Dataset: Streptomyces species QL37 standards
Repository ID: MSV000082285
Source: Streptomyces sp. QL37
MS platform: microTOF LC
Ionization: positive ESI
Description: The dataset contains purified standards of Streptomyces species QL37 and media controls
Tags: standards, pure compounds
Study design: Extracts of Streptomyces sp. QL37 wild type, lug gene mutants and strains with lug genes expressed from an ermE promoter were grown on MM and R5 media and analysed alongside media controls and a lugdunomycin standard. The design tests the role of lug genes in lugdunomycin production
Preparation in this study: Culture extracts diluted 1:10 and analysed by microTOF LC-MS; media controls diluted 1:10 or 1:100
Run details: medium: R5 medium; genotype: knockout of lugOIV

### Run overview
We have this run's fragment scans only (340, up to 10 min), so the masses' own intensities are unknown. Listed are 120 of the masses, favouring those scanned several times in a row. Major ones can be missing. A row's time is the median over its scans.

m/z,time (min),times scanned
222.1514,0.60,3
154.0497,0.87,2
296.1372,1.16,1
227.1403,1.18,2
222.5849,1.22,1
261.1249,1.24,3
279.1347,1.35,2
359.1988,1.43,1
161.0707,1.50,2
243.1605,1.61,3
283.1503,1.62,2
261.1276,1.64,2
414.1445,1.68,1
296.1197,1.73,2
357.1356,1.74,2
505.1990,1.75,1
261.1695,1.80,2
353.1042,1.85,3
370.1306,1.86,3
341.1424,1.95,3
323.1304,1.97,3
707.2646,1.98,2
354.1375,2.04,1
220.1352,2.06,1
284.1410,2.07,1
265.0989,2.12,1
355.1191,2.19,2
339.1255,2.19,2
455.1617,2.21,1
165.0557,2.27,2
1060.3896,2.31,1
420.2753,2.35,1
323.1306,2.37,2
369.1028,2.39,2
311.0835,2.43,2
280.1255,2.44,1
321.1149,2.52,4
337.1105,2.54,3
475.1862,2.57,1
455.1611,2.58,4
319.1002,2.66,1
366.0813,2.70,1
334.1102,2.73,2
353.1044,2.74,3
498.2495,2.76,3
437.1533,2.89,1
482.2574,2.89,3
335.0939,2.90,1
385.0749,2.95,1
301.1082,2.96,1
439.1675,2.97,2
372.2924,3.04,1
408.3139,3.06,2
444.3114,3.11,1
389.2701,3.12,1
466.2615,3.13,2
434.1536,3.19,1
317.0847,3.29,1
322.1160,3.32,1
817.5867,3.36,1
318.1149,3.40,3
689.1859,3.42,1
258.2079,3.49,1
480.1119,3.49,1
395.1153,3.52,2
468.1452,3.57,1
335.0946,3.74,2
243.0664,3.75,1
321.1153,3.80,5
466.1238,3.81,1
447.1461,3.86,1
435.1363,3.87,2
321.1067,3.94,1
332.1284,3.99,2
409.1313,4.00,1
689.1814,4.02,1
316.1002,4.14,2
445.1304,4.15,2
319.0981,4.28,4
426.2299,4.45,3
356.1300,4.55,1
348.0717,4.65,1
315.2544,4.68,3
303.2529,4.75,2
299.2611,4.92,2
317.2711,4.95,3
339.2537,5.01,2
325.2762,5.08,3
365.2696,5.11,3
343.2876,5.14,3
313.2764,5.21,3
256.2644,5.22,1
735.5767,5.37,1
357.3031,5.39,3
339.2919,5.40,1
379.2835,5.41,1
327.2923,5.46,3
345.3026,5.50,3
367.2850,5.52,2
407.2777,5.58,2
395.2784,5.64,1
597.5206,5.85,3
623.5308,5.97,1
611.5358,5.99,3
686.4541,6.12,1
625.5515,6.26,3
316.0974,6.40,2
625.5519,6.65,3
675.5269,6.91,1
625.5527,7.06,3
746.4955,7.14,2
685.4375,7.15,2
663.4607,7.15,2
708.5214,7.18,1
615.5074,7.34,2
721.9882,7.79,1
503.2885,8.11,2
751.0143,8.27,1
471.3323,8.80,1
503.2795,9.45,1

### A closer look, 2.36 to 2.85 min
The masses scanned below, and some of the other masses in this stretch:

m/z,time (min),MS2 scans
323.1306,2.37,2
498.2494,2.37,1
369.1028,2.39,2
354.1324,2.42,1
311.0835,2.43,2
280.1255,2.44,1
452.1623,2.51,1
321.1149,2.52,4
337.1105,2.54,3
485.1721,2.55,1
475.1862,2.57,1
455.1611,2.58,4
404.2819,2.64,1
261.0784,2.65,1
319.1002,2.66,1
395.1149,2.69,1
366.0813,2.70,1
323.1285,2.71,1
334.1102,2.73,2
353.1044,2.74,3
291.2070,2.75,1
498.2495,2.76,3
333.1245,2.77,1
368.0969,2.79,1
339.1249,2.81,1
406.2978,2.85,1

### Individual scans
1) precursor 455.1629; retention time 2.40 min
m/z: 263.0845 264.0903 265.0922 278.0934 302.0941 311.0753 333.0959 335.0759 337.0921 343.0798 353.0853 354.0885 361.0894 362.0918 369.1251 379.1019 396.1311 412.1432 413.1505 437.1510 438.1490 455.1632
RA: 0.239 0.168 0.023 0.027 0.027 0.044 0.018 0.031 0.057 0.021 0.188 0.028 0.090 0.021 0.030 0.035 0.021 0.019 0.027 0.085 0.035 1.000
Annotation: Likely metal adduct ion.

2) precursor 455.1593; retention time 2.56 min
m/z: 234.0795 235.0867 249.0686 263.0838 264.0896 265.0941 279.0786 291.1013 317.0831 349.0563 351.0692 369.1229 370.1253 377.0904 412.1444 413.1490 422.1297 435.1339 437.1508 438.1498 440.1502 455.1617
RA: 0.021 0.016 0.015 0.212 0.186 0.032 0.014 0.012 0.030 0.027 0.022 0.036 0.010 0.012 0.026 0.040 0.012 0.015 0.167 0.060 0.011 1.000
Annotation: Tentative composition C27H23N2O5+.
Annotated peaks: 455.1617 C27H23N2O5+ precursor; 437.1508 C27H21N2O4+ (H2O lost); 413.1490 C25H21N2O4+ (C2H2O lost); 377.0904 C24H13N2O3+; 369.1229 C23H17N2O3+ (C4H6O2 lost); 291.1013 C19H15O3+; 235.0867 C15H11N2O+

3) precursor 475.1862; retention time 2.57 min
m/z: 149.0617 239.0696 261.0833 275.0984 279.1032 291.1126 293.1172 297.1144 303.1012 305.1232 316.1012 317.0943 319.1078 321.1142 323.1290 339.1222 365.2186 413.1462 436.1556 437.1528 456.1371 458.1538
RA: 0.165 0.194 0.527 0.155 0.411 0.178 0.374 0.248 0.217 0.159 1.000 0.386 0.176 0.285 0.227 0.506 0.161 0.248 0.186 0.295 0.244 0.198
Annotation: Losses from the precursor: NH3 to 458.1538.

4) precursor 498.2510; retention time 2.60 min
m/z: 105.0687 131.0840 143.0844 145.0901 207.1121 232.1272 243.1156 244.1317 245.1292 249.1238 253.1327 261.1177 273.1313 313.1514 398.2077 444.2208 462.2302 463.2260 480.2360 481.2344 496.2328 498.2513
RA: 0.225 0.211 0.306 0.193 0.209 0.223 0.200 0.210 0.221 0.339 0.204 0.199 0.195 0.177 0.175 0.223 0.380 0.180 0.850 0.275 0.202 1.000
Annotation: Losses from the precursor: H2O to 480.2360, 2 H2O to 462.2302, 3 H2O to 444.2208.

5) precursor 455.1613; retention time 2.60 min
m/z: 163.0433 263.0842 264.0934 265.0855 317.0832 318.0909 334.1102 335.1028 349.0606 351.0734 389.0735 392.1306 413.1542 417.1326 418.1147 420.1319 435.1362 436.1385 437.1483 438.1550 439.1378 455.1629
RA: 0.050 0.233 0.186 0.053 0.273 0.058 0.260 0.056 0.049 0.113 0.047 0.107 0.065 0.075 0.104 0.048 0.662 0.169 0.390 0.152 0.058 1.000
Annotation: Losses from the precursor: H2O to 437.1483. Ranked ion formulas (unconfirmed): C27H23N2O5+, score 0.23.

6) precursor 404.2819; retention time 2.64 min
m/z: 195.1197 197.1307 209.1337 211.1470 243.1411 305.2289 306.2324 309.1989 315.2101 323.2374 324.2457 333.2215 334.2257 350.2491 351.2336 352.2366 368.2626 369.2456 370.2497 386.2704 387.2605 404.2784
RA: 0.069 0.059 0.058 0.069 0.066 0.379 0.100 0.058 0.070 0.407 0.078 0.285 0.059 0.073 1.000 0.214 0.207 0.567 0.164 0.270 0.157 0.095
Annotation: Ion formula C24H38NO4+; adduct and structure open. Likely class: Steroids and steroid derivatives.
Annotated peaks: 404.2784 C24H38NO4+ precursor; 386.2704 C24H36NO3+ (H2O lost); 369.2456 C24H33O3+ (H2O + NH3 lost); 368.2626 C24H34NO2+ (2 H2O lost); 351.2336 C24H31O2+ (2 H2O + NH3 lost); 350.2491 C24H32NO+ (3 H2O lost); 333.2215 C24H29O+; 323.2374 C23H31O+; 315.2101 C24H27+; 305.2289 C23H29+; 211.1470 C16H19+; 209.1337 C16H17+; 197.1307 C15H17+

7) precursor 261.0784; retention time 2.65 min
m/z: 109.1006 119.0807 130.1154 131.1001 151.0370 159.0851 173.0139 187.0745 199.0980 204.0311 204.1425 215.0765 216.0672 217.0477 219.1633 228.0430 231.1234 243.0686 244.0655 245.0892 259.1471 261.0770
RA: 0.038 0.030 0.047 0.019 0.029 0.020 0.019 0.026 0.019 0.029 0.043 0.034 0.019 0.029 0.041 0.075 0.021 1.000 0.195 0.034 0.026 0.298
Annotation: Tentative composition C14H13O5+. This scan alone may not settle the call.

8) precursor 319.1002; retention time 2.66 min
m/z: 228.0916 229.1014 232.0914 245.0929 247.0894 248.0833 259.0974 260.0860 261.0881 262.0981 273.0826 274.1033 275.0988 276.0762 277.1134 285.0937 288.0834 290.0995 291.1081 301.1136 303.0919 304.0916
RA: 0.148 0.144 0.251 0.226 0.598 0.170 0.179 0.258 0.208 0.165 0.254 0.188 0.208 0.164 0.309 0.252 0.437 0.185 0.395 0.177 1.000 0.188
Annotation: Ion formula C20H15O4+; adduct and structure open. This scan alone may not settle the call. Much of the strong signal is not assigned to this ion.

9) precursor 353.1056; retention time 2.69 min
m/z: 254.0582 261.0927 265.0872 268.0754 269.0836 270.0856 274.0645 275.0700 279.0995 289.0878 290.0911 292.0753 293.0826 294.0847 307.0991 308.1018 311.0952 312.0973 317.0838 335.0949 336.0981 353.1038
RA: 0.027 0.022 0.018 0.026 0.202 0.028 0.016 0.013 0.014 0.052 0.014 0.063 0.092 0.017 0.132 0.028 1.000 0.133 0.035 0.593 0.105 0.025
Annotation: Ion formula C20H17O6+; adduct and structure open.

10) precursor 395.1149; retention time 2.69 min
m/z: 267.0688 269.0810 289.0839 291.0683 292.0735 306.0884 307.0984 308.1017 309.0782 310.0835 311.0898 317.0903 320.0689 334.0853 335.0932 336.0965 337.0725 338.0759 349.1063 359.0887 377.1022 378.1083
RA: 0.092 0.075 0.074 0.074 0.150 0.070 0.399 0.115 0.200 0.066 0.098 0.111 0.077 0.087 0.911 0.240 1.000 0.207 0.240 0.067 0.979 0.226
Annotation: C22H19O7+; most likely C22H18O7 as [M+H]+. No structure assigned.
Possible structures for C22H18O7 [M+H]+ (probability): COc1cccc2c1C(=O)c1c(cc3c(c1O)C(=O)CC(O)(CC(C)=O)C3)C2=O (in silico), p=0.12; something else, p=0.88
Annotated peaks: 377.1022 C22H17O6+ (H2O lost); 359.0887 C22H15O5+ (2 H2O lost); 349.1063 C21H17O5+ (CH2O2 lost); 337.0725 C19H13O6+ (C3H6O lost); 335.0932 C20H15O5+ (C2H4O2 lost); 311.0898 C18H15O5+ (C4H4O2 lost); 309.0782 C18H13O5+ (C4H6O2 lost); 307.0984 C19H15O4+ (C3H4O3 lost); 291.0683 C18H11O4+; 289.0839 C19H13O3+; 269.0810 C16H13O4+

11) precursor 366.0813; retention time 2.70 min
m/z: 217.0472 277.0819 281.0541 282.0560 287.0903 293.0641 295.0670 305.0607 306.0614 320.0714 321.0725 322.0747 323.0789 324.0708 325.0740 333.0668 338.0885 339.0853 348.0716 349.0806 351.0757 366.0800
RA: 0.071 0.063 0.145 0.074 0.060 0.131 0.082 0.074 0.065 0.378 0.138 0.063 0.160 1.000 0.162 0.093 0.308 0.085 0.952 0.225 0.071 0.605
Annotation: C20H16NO4S+; most likely C20H15NO4S as [M+H]+. No structure assigned.
Annotated peaks: 366.0800 C20H16NO4S+ precursor; 348.0716 C20H14NO3S+ (H2O lost); 324.0708 C18H14NO3S+ (C2H2O lost); 320.0714 C19H14NO2S+ (CH2O2 lost); 306.0614 C18H12NO2S+ (C2H4O2 lost); 305.0607 C19H13O2S+ (CH3NO2 lost); 293.0641 C18H13O2S+ (C2H3NO2 lost); 217.0472 C12H9O4+

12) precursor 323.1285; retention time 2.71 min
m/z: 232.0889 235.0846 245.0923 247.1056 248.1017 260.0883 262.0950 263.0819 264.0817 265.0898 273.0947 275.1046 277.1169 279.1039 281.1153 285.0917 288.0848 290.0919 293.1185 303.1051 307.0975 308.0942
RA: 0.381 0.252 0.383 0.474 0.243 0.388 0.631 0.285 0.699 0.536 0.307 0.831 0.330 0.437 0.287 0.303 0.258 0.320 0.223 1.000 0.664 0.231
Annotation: Tentative composition C20H19O4+. Much of the strong signal is not assigned to this ion.

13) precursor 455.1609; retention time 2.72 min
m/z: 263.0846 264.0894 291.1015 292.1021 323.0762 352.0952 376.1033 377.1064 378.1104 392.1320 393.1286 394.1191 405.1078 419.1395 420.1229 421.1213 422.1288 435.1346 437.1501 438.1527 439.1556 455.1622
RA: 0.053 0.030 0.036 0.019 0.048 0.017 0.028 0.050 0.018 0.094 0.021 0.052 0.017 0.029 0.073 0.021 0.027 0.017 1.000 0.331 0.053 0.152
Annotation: Losses from the precursor: H2O to 437.1501. Ranked ion formulas (unconfirmed): C20H28N2O8P+, score 0.36; C27H23N2O5+, score 0.25.

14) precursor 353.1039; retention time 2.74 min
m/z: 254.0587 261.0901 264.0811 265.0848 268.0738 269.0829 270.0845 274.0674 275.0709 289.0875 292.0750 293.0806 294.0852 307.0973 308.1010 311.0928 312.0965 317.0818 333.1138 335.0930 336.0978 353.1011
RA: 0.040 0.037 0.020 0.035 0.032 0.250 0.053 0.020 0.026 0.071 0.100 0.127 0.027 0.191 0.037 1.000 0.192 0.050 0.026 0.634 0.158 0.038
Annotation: Putatively 3,6-dihydroxy-8-methoxy-3-methyl-2,4-dihydrobenzo[a]anthracene-1,7,12-trione (C20H16O6, [M+H]+): COc1cccc2c1C(=O)c1c(O)cc3c(c1C2=O)C(=O)CC(C)(O)C3.
Annotated peaks: 353.1011 C20H17O6+ precursor; 335.0930 C20H15O5+ (H2O lost); 317.0818 C20H13O4+ (2 H2O lost); 311.0928 C18H15O5+ (C2H2O lost); 307.0973 C19H15O4+ (CH2O2 lost); 293.0806 C18H13O4+ (C2H4O2 lost); 289.0875 C19H13O3+ (CH2O2 + H2O lost); 275.0709 C18H11O3+ (C2H6O3 lost); 269.0829 C16H13O4+ (C4H4O2 lost); 265.0848 C17H13O3+ (C3H4O3 lost); 261.0901 C18H13O2+ (C2H4O4 lost)

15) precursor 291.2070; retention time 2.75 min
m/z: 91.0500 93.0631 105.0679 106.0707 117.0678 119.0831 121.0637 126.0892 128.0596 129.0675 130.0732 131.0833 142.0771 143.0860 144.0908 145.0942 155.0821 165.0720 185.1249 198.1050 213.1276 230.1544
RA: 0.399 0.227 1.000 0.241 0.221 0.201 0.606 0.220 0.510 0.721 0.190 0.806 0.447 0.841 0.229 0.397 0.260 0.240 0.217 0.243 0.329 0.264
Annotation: Ranked ion formulas (unconfirmed): C17H27N2O2+, score 0.34.

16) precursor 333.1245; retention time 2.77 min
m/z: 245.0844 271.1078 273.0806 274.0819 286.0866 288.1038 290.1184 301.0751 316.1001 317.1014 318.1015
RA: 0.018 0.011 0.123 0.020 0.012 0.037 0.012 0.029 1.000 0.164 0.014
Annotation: Likely metal adduct ion.

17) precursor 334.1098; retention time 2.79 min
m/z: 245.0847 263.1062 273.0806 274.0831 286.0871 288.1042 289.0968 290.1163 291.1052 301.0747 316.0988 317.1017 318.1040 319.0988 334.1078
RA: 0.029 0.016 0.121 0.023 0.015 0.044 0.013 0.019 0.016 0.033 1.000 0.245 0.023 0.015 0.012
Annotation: Losses from the precursor: H2O to 316.0988. Ranked ion formulas (unconfirmed): C20H16NO4+, score 0.83; C14H22Cl2N3O2+, score 0.09. Top candidate: [M+H]+ of C20H15NO4. Assuming C20H16NO4+: assigned ions: 316.0988 C20H14NO3+, 288.1042 C19H14NO2+.

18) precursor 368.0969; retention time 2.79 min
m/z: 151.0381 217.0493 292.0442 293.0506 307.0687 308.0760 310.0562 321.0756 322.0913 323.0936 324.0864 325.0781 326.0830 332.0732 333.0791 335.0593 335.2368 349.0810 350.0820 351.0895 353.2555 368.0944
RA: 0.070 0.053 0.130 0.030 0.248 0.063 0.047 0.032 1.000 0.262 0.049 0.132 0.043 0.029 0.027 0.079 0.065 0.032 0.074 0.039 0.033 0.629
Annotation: Losses from the precursor: CH2O2 to 322.0913. Ranked ion formulas (unconfirmed): C20H18NO4S+, score 0.49.

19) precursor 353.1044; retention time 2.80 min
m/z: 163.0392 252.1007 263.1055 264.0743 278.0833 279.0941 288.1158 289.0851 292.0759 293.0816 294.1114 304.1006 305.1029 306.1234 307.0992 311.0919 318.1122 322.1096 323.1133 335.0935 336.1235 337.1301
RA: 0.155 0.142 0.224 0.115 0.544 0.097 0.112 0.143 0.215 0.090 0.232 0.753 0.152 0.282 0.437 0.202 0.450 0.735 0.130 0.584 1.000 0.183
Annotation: Ion formula C20H17O6+; adduct and structure open. Much of the strong signal is not assigned to this ion.

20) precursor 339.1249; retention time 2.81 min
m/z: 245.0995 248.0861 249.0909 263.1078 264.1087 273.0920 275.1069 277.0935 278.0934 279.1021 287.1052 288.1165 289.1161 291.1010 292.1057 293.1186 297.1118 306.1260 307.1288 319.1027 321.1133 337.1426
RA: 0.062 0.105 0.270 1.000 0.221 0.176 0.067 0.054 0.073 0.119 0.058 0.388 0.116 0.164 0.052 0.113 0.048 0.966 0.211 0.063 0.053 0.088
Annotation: C20H19O5+; most likely C20H18O5 as [M+H]+. No structure assigned.
Annotated peaks: 321.1133 C20H17O4+ (H2O lost); 297.1118 C18H17O4+ (C2H2O lost); 293.1186 C19H17O3+ (CH2O2 lost); 291.1010 C19H15O3+ (CH4O2 lost); 279.1021 C18H15O3+ (C2H4O2 lost); 275.1069 C19H15O2+ (CH2O2 + H2O lost); 273.0920 C19H13O2+; 263.1078 C18H15O2+ (C2H4O3 lost); 249.0909 C17H13O2+ (C3H6O3 lost)

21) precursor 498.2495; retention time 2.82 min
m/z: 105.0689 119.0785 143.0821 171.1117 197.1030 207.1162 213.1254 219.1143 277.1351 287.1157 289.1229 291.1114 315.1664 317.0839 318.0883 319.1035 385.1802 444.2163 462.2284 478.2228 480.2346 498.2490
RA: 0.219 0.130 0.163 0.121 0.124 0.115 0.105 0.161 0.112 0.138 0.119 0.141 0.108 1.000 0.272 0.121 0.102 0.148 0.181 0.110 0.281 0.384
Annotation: Losses from the precursor: H2O to 480.2346, 2 H2O to 462.2284, 3 H2O to 444.2163.

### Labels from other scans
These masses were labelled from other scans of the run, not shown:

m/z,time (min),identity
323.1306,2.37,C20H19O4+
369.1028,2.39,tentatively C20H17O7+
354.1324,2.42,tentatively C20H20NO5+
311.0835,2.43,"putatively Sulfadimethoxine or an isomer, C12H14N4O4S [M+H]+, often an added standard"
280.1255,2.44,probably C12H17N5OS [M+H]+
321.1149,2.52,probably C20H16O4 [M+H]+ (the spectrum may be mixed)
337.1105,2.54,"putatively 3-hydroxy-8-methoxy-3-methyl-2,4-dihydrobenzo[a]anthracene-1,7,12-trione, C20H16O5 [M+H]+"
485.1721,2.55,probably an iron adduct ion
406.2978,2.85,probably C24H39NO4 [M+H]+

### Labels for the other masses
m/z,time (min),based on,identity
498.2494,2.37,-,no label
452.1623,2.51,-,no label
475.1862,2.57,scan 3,no label
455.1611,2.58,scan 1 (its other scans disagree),probably a metal adduct ion
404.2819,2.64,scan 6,C24H38NO4+
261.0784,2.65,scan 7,tentatively C14H13O5+
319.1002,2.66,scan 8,probably C20H15O4+ (the spectrum may be mixed)
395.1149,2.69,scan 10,probably C22H18O7 [M+H]+
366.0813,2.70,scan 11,probably C20H15NO4S [M+H]+
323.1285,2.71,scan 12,tentatively C20H19O4+ (the spectrum may be mixed)
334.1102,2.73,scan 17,no label
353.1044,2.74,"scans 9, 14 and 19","putatively 3,6-dihydroxy-8-methoxy-3-methyl-2,4-dihydrobenzo[a]anthracene-1,7,12-trione, C20H16O6 [M+H]+"
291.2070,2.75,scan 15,no label
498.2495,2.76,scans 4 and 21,no label
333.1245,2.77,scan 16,probably a metal adduct ion
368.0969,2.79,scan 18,no label
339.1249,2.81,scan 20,probably C20H18O5 [M+H]+